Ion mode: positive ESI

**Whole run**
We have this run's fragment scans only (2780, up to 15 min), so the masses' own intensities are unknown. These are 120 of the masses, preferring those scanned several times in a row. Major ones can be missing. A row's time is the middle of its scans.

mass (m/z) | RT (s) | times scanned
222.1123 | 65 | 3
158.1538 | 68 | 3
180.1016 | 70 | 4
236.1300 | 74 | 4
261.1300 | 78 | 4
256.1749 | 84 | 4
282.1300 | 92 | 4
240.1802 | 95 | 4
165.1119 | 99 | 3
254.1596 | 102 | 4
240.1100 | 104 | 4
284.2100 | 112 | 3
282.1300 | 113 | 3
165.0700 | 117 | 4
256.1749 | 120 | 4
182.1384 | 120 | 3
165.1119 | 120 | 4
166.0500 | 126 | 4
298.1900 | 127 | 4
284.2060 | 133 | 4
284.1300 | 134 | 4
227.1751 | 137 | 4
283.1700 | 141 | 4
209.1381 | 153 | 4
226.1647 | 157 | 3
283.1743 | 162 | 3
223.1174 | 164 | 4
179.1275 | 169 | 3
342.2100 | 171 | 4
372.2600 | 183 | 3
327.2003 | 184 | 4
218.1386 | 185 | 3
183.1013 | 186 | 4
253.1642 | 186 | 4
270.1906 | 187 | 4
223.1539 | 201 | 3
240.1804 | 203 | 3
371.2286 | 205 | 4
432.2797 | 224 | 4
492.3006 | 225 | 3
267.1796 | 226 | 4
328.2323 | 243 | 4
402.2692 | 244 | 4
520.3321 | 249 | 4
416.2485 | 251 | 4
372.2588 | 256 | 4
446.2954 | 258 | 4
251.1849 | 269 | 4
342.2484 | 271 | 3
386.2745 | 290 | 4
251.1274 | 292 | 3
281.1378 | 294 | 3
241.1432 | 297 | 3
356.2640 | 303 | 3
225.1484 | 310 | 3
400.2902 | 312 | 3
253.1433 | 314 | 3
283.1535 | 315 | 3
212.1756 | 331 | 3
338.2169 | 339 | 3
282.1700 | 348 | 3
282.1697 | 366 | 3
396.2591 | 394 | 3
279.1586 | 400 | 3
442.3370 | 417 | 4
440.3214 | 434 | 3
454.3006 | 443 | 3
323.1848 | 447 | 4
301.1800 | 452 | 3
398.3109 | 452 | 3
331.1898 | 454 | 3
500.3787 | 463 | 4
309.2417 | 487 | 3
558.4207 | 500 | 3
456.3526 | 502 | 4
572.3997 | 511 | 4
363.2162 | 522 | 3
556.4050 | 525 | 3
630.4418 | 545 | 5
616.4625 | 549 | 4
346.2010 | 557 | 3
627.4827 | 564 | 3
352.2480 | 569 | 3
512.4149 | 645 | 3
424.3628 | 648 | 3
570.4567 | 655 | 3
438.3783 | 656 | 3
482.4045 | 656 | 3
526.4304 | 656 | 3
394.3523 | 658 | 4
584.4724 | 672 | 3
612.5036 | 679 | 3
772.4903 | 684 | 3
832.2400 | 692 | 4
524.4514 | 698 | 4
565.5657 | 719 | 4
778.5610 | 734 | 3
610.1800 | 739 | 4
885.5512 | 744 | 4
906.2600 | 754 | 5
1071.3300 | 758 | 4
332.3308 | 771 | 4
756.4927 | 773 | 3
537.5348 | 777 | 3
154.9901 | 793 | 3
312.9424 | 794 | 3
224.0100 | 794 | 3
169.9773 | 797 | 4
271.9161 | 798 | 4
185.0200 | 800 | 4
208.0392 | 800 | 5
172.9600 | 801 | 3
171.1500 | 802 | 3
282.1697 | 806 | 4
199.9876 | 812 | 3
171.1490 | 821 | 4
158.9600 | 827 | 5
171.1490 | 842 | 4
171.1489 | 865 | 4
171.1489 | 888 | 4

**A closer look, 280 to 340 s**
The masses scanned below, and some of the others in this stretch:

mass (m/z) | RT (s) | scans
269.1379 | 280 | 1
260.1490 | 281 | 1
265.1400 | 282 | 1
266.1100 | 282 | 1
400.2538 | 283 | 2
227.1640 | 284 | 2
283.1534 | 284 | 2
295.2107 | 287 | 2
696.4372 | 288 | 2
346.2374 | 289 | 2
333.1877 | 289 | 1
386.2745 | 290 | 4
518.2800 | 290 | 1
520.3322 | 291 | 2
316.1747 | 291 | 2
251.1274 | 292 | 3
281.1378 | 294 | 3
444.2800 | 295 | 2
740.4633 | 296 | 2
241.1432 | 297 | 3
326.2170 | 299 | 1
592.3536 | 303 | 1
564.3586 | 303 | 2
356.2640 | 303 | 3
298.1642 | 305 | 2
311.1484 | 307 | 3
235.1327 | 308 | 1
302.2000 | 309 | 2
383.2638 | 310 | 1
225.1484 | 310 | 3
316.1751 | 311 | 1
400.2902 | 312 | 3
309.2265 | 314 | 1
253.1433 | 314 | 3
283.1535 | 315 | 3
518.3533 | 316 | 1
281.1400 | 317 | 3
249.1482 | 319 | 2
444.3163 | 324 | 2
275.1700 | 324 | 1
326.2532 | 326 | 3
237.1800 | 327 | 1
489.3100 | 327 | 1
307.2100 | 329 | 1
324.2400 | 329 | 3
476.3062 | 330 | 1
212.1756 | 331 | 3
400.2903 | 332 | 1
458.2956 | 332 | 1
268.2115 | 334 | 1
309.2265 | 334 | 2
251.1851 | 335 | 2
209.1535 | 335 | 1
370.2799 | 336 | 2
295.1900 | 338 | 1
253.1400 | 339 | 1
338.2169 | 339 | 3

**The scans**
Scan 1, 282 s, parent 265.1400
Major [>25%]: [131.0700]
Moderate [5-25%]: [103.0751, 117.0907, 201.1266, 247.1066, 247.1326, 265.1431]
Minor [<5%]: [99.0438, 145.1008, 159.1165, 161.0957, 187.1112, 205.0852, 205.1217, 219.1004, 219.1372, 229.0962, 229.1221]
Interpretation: Low-mass fragments fit 131.0700 C6H11O3+, 117.0907 C6H13O2+, 103.0751 C5H11O2+.

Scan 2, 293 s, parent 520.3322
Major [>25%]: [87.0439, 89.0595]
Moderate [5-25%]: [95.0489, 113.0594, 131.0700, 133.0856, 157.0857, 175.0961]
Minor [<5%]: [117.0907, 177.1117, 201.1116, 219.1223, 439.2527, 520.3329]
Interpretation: [M+NH4]+ of C22H46O12, probably undecaethylene glycol, OCCOCCOCCOCCOCCOCCOCCOCCOCCOCCOCCO. Class: Organooxygen compounds.
Structure candidates for C22H46O12 [M+NH4]+, most likely first:
- undecaethylene glycol, OCCOCCOCCOCCOCCOCCOCCOCCOCCOCCOCCO: 71%
- something else: 29%

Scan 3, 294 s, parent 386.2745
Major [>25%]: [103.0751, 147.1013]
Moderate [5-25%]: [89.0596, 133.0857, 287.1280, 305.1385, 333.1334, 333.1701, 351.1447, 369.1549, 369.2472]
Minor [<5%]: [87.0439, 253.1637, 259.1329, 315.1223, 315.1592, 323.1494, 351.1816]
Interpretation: Likely formula C17H36O8 ([M+NH4]+, ion C17H40NO8+). Class: Organooxygen compounds.
Structure candidates for C17H36O8 [M+NH4]+, most likely first:
- CCOCCOCCOCCOCCOCCOCCOCCOC: 9%
- 1,3-bis[2-[2-(2-methoxyethoxy)ethoxy]ethoxy]propane, COCCOCCOCCOCCCOCCOCCOCCOC: 8%
- something else: 83%

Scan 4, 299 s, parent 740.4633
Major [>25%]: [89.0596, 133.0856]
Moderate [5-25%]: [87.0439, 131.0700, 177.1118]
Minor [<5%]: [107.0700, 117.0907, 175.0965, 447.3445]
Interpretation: [M+NH4]+ of C32H66O17, probably HO-PEG16-OH, OCCOCCOCCOCCOCCOCCOCCOCCOCCOCCOCCOCCOCCOCCOCCOCCO.
Structure candidates for C32H66O17 [M+NH4]+, most likely first:
- HO-PEG16-OH, OCCOCCOCCOCCOCCOCCOCCOCCOCCOCCOCCOCCOCCOCCOCCOCCO: 84%
- something else: 16%

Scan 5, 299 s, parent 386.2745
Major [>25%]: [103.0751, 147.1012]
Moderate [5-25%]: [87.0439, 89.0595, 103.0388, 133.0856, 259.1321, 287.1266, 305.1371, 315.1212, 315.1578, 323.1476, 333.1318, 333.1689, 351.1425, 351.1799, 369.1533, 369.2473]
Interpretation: Likely formula C17H36O8 ([M+NH4]+, ion C17H40NO8+).
Structure candidates for C17H36O8 [M+NH4]+, most likely first:
- CCOCCOCCOCCOCCOCCOCCOCCOC: 9%
- 1,3-bis[2-[2-(2-methoxyethoxy)ethoxy]ethoxy]propane, COCCOCCOCCOCCCOCCOCCOCCOC: 8%
- something else: 83%

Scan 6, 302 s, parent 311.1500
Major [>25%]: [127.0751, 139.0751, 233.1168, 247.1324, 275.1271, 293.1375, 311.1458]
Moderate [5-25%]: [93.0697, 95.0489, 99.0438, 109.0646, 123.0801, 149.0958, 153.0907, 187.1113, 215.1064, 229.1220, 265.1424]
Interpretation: Low-mass fragments fit 153.0907 C9H13O2+, 139.0751 C8H11O2+, 127.0751 C7H11O2+, 109.0646 C7H9O+, 99.0438 C5H7O2+.

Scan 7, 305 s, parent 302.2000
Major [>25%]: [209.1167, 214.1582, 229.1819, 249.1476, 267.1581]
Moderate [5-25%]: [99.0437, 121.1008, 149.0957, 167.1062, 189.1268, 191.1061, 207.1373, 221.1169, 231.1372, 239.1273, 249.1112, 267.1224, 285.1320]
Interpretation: Low-mass fragments fit 99.0437 C5H7O2+.

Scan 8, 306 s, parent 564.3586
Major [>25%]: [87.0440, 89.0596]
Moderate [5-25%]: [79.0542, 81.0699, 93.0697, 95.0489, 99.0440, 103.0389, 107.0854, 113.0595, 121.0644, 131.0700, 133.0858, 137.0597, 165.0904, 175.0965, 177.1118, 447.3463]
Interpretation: [M+NH4]+ of C24H50O13, probably dodecaethylene glycol, OCCOCCOCCOCCOCCOCCOCCOCCOCCOCCOCCOCCO.
Structure candidates for C24H50O13 [M+NH4]+, most likely first:
- dodecaethylene glycol, OCCOCCOCCOCCOCCOCCOCCOCCOCCOCCOCCOCCO: 81%
- something else: 19%

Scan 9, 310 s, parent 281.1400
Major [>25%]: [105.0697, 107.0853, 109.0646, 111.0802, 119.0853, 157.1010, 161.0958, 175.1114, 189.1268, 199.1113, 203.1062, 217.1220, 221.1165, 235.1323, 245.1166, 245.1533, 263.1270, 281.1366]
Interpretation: Low-mass fragments fit 157.1010 C12H13+, 119.0853 C9H11+, 111.0802 C7H11O+, 109.0646 C7H9O+, 107.0853 C8H11+.

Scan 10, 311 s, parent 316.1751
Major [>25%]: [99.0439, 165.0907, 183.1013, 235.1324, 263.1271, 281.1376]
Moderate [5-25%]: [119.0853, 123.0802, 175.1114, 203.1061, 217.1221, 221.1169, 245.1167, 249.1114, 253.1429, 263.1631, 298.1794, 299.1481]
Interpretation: Losses from the precursor: NH3 to 299.1481, H2O + NH3 to 281.1376. Likely formula C15H22O6 ([M+NH4]+, ion C15H26NO6+). This scan alone may not settle the call.

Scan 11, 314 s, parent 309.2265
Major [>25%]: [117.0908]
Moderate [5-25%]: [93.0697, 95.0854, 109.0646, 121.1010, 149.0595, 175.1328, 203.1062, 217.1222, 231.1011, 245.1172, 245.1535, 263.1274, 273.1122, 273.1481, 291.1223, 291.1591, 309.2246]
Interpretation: Best ion formula, uncertain: C15H33O6+.
Structure candidates for C15H32O6 [M+H]+, most likely first:
- PPG (5), CC(O)COC(C)COC(C)COC(C)COC(C)CO: 14%
- CC(O)COCC(C)OC(C)COCC(C)OC(C)CO: 6%
- CC(O)COC(C)COCC(C)OCC(C)OCC(C)O: 5%
- something else: 75%

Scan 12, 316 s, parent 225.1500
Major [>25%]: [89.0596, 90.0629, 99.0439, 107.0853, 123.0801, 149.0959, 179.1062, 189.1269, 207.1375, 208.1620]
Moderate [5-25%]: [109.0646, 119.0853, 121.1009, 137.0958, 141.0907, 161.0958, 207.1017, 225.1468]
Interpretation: Low-mass fragments fit 149.0959 C10H13O+, 123.0801 C8H11O+, 107.0853 C8H11+, 99.0439 C5H7O2+, 89.0596 C4H9O2+.

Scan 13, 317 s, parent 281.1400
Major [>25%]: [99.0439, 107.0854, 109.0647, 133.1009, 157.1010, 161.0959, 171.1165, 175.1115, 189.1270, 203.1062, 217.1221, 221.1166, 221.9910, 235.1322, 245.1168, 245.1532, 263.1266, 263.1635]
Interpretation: Low-mass fragments fit 171.1165 C13H15+, 157.1010 C12H13+, 109.0647 C7H9O+, 107.0854 C8H11+, 99.0439 C5H7O2+.

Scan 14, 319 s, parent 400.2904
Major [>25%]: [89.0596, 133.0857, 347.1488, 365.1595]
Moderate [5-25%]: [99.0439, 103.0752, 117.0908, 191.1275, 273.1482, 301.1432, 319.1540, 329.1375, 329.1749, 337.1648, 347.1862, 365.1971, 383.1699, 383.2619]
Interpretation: Likely formula C18H38O8 ([M+NH4]+, ion C18H42NO8+). This scan alone may not settle the call.

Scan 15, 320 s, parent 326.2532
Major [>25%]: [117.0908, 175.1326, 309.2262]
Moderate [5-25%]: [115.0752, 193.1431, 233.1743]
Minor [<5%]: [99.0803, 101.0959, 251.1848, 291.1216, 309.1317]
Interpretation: Losses from the precursor: NH3 to 309.2262. [M+NH4]+ of C15H32O6; a weak lead is PPG (5), CC(O)COC(C)COC(C)COC(C)COC(C)CO or something close to it.
Structure candidates for C15H32O6 [M+NH4]+, most likely first:
- PPG (5), CC(O)COC(C)COC(C)COC(C)COC(C)CO: 33%
- OCCCOCCCOCCCOCCCOCCCO: 22%
- CC(O)COCC(C)OCC(C)OCC(C)OCC(C)O (in silico): 6%
- CC(O)COC(C)COCC(C)OCC(C)OCC(C)O: 4%
- CC(O)COCC(C)OC(C)COCC(C)OC(C)CO: 3%
- something else: 32%

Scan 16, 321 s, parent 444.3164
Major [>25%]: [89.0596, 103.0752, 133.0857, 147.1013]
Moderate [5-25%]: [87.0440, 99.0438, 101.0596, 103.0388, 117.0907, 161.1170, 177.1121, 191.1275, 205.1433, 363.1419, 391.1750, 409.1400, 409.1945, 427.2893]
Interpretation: Losses from the precursor: NH3 to 427.2893. Likely formula C20H42O9 ([M+NH4]+, ion C20H46NO9+).

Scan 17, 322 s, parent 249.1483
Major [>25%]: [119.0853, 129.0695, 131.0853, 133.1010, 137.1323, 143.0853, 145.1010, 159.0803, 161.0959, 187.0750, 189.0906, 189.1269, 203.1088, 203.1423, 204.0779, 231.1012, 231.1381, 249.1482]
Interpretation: Losses from the precursor: H2O to 231.1381, CH2O2 to 203.1423, C2H4O2 to 189.1269. Likely formula C15H20O3 ([M+H]+, ion C15H21O3+).

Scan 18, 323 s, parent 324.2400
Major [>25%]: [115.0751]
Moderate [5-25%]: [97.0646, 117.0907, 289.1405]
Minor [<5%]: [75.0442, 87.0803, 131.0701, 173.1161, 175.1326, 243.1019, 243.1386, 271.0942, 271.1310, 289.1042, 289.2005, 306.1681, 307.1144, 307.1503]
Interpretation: Low-mass fragments fit 117.0907 C6H13O2+, 115.0751 C6H11O2+, 97.0646 C6H9O+.

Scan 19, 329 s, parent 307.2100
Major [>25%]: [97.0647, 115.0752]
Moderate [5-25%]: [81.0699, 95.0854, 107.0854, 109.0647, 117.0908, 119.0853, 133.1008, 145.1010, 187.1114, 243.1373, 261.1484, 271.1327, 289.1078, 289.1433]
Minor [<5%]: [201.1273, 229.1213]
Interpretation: Likely formula C15H30O6 ([M+H]+, ion C15H31O6+).

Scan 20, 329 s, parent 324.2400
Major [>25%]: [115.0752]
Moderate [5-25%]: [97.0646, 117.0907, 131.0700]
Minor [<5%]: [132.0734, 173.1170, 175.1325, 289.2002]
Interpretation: Low-mass fragments fit 117.0907 C6H13O2+, 115.0752 C6H11O2+, 97.0646 C6H9O+.

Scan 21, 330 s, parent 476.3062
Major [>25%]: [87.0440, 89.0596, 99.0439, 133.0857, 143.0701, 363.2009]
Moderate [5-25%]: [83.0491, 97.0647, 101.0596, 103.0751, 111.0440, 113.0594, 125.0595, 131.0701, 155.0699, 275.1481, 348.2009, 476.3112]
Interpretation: Likely formula C20H42O11 ([M+NH4]+, ion C20H46NO11+).
Structure candidates for C20H42O11 [M+NH4]+, most likely first:
- decaethylene glycol, OCCOCCOCCOCCOCCOCCOCCOCCOCCOCCO: 12%
- something else: 88%

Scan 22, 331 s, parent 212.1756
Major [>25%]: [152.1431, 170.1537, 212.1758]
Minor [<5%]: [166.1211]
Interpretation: Likely formula C11H21N3O ([M+H]+, ion C11H22N3O+).

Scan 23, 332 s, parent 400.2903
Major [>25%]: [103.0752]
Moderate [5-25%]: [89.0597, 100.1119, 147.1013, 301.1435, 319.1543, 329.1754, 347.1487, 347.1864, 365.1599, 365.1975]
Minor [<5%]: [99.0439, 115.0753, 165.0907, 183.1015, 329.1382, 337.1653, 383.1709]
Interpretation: Low-mass fragments fit 147.1013 C7H15O3+, 103.0752 C5H11O2+, 100.1119 C6H14N+, 89.0597 C4H9O2+.

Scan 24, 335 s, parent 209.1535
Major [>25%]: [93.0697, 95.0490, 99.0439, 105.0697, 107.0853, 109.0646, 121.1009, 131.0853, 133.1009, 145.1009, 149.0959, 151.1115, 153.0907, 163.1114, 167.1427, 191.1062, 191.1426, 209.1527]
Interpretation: Losses from the precursor: H2O to 191.1426, C2H2O to 167.1427, C2H6O to 163.1114, C4H8 to 153.0907. Ion formula C13H21O2+; adduct and structure open.

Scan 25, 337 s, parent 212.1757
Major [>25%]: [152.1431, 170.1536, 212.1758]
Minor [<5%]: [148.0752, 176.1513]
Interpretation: Likely formula C11H21N3O ([M+H]+, ion C11H22N3O+).

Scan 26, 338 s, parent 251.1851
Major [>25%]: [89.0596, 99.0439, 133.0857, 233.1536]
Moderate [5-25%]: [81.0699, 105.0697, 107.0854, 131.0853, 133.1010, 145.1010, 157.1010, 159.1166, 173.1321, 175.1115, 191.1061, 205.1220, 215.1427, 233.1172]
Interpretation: [M+H]+ of C12H26O5; a weak lead is Tetraethyleneglycol monobutyl ether, CCCCOCCOCCOCCOCCO or something close to it. Class: Organooxygen compounds.
Structure candidates for C12H26O5 [M+H]+, most likely first:
- Tetraethyleneglycol monobutyl ether, CCCCOCCOCCOCCOCCO: 40%
- something else: 60%

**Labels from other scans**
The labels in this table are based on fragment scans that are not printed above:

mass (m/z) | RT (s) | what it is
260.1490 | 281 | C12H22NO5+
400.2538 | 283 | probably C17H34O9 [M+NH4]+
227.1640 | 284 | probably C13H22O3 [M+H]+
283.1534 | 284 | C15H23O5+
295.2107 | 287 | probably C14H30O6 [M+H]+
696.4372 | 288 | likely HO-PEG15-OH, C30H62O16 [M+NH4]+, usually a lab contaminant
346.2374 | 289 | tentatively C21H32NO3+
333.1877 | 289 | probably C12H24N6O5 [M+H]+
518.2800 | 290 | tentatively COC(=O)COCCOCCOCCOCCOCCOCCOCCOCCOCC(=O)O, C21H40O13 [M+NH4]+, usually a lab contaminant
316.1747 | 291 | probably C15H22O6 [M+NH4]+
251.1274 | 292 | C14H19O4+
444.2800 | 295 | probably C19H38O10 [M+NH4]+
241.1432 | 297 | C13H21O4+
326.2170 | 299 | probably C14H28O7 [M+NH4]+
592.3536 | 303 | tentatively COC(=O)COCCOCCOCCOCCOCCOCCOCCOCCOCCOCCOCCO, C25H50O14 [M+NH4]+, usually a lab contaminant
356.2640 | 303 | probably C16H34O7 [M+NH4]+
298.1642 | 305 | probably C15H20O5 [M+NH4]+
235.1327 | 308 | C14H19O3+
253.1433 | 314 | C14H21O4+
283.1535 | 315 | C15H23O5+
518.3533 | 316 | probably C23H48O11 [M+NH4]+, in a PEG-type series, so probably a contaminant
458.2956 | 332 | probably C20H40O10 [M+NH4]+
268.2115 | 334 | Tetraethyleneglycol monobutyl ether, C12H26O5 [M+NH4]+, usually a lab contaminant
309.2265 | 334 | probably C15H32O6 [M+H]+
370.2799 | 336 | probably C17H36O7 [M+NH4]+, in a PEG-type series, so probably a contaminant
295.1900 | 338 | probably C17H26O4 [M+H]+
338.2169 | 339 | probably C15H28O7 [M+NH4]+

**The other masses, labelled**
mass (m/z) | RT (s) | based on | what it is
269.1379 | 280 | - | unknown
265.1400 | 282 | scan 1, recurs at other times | unknown (perhaps background, or a peak's tail)
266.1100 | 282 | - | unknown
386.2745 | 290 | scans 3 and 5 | probably C17H36O8 [M+NH4]+, in a PEG-type series, so probably a contaminant
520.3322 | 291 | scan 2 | likely undecaethylene glycol, C22H46O12 [M+NH4]+, usually a lab contaminant
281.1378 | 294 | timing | probably [M+H-H2O]+ of the molecule that gives 316.1747 (C15H22O6)
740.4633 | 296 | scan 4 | likely HO-PEG16-OH, C32H66O17 [M+NH4]+, usually a lab contaminant
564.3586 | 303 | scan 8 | likely dodecaethylene glycol, C24H50O13 [M+NH4]+, usually a lab contaminant
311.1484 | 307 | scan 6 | unknown
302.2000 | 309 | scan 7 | unknown
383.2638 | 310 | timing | probably [M+H]+ of the molecule that gives 400.2902 (C18H38O8)
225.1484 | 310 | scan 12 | unknown
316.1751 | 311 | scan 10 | probably C15H22O6 [M+NH4]+
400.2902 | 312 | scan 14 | probably C18H38O8 [M+NH4]+
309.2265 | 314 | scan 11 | tentatively C15H33O6+
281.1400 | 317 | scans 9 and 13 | unknown
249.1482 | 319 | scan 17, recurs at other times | probably C15H20O3 [M+H]+ (perhaps background, or a peak's tail)
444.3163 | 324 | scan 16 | probably C20H42O9 [M+NH4]+
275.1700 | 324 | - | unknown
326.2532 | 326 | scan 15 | tentatively PPG (5) or an isomer, C15H32O6 [M+NH4]+, usually a lab contaminant
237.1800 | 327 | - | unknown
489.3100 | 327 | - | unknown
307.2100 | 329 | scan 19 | probably C15H30O6 [M+H]+
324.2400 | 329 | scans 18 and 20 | unknown
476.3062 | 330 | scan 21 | probably C20H42O11 [M+NH4]+
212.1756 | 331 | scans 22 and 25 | probably C11H21N3O [M+H]+
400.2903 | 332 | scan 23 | unknown
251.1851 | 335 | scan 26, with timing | probably [M+H]+ of the molecule that gives 268.2115 (Tetraethyleneglycol monobutyl ether), usually a lab contaminant
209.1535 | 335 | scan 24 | C13H21O2+
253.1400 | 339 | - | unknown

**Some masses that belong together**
- At 291 s, 2 masses probably come from one molecule, C15H22O6: 316.1747 [M+NH4]+ and 281.1378 [M+H-H2O]+.
- At 312 s, 2 masses probably come from one molecule, C18H38O8: 400.2902 [M+NH4]+ and 383.2638 [M+H]+.
- At 334 s, 2 masses probably come from one molecule, Tetraethyleneglycol monobutyl ether (C12H26O5), usually a lab contaminant: 268.2115 [M+NH4]+ and 251.1851 [M+H]+.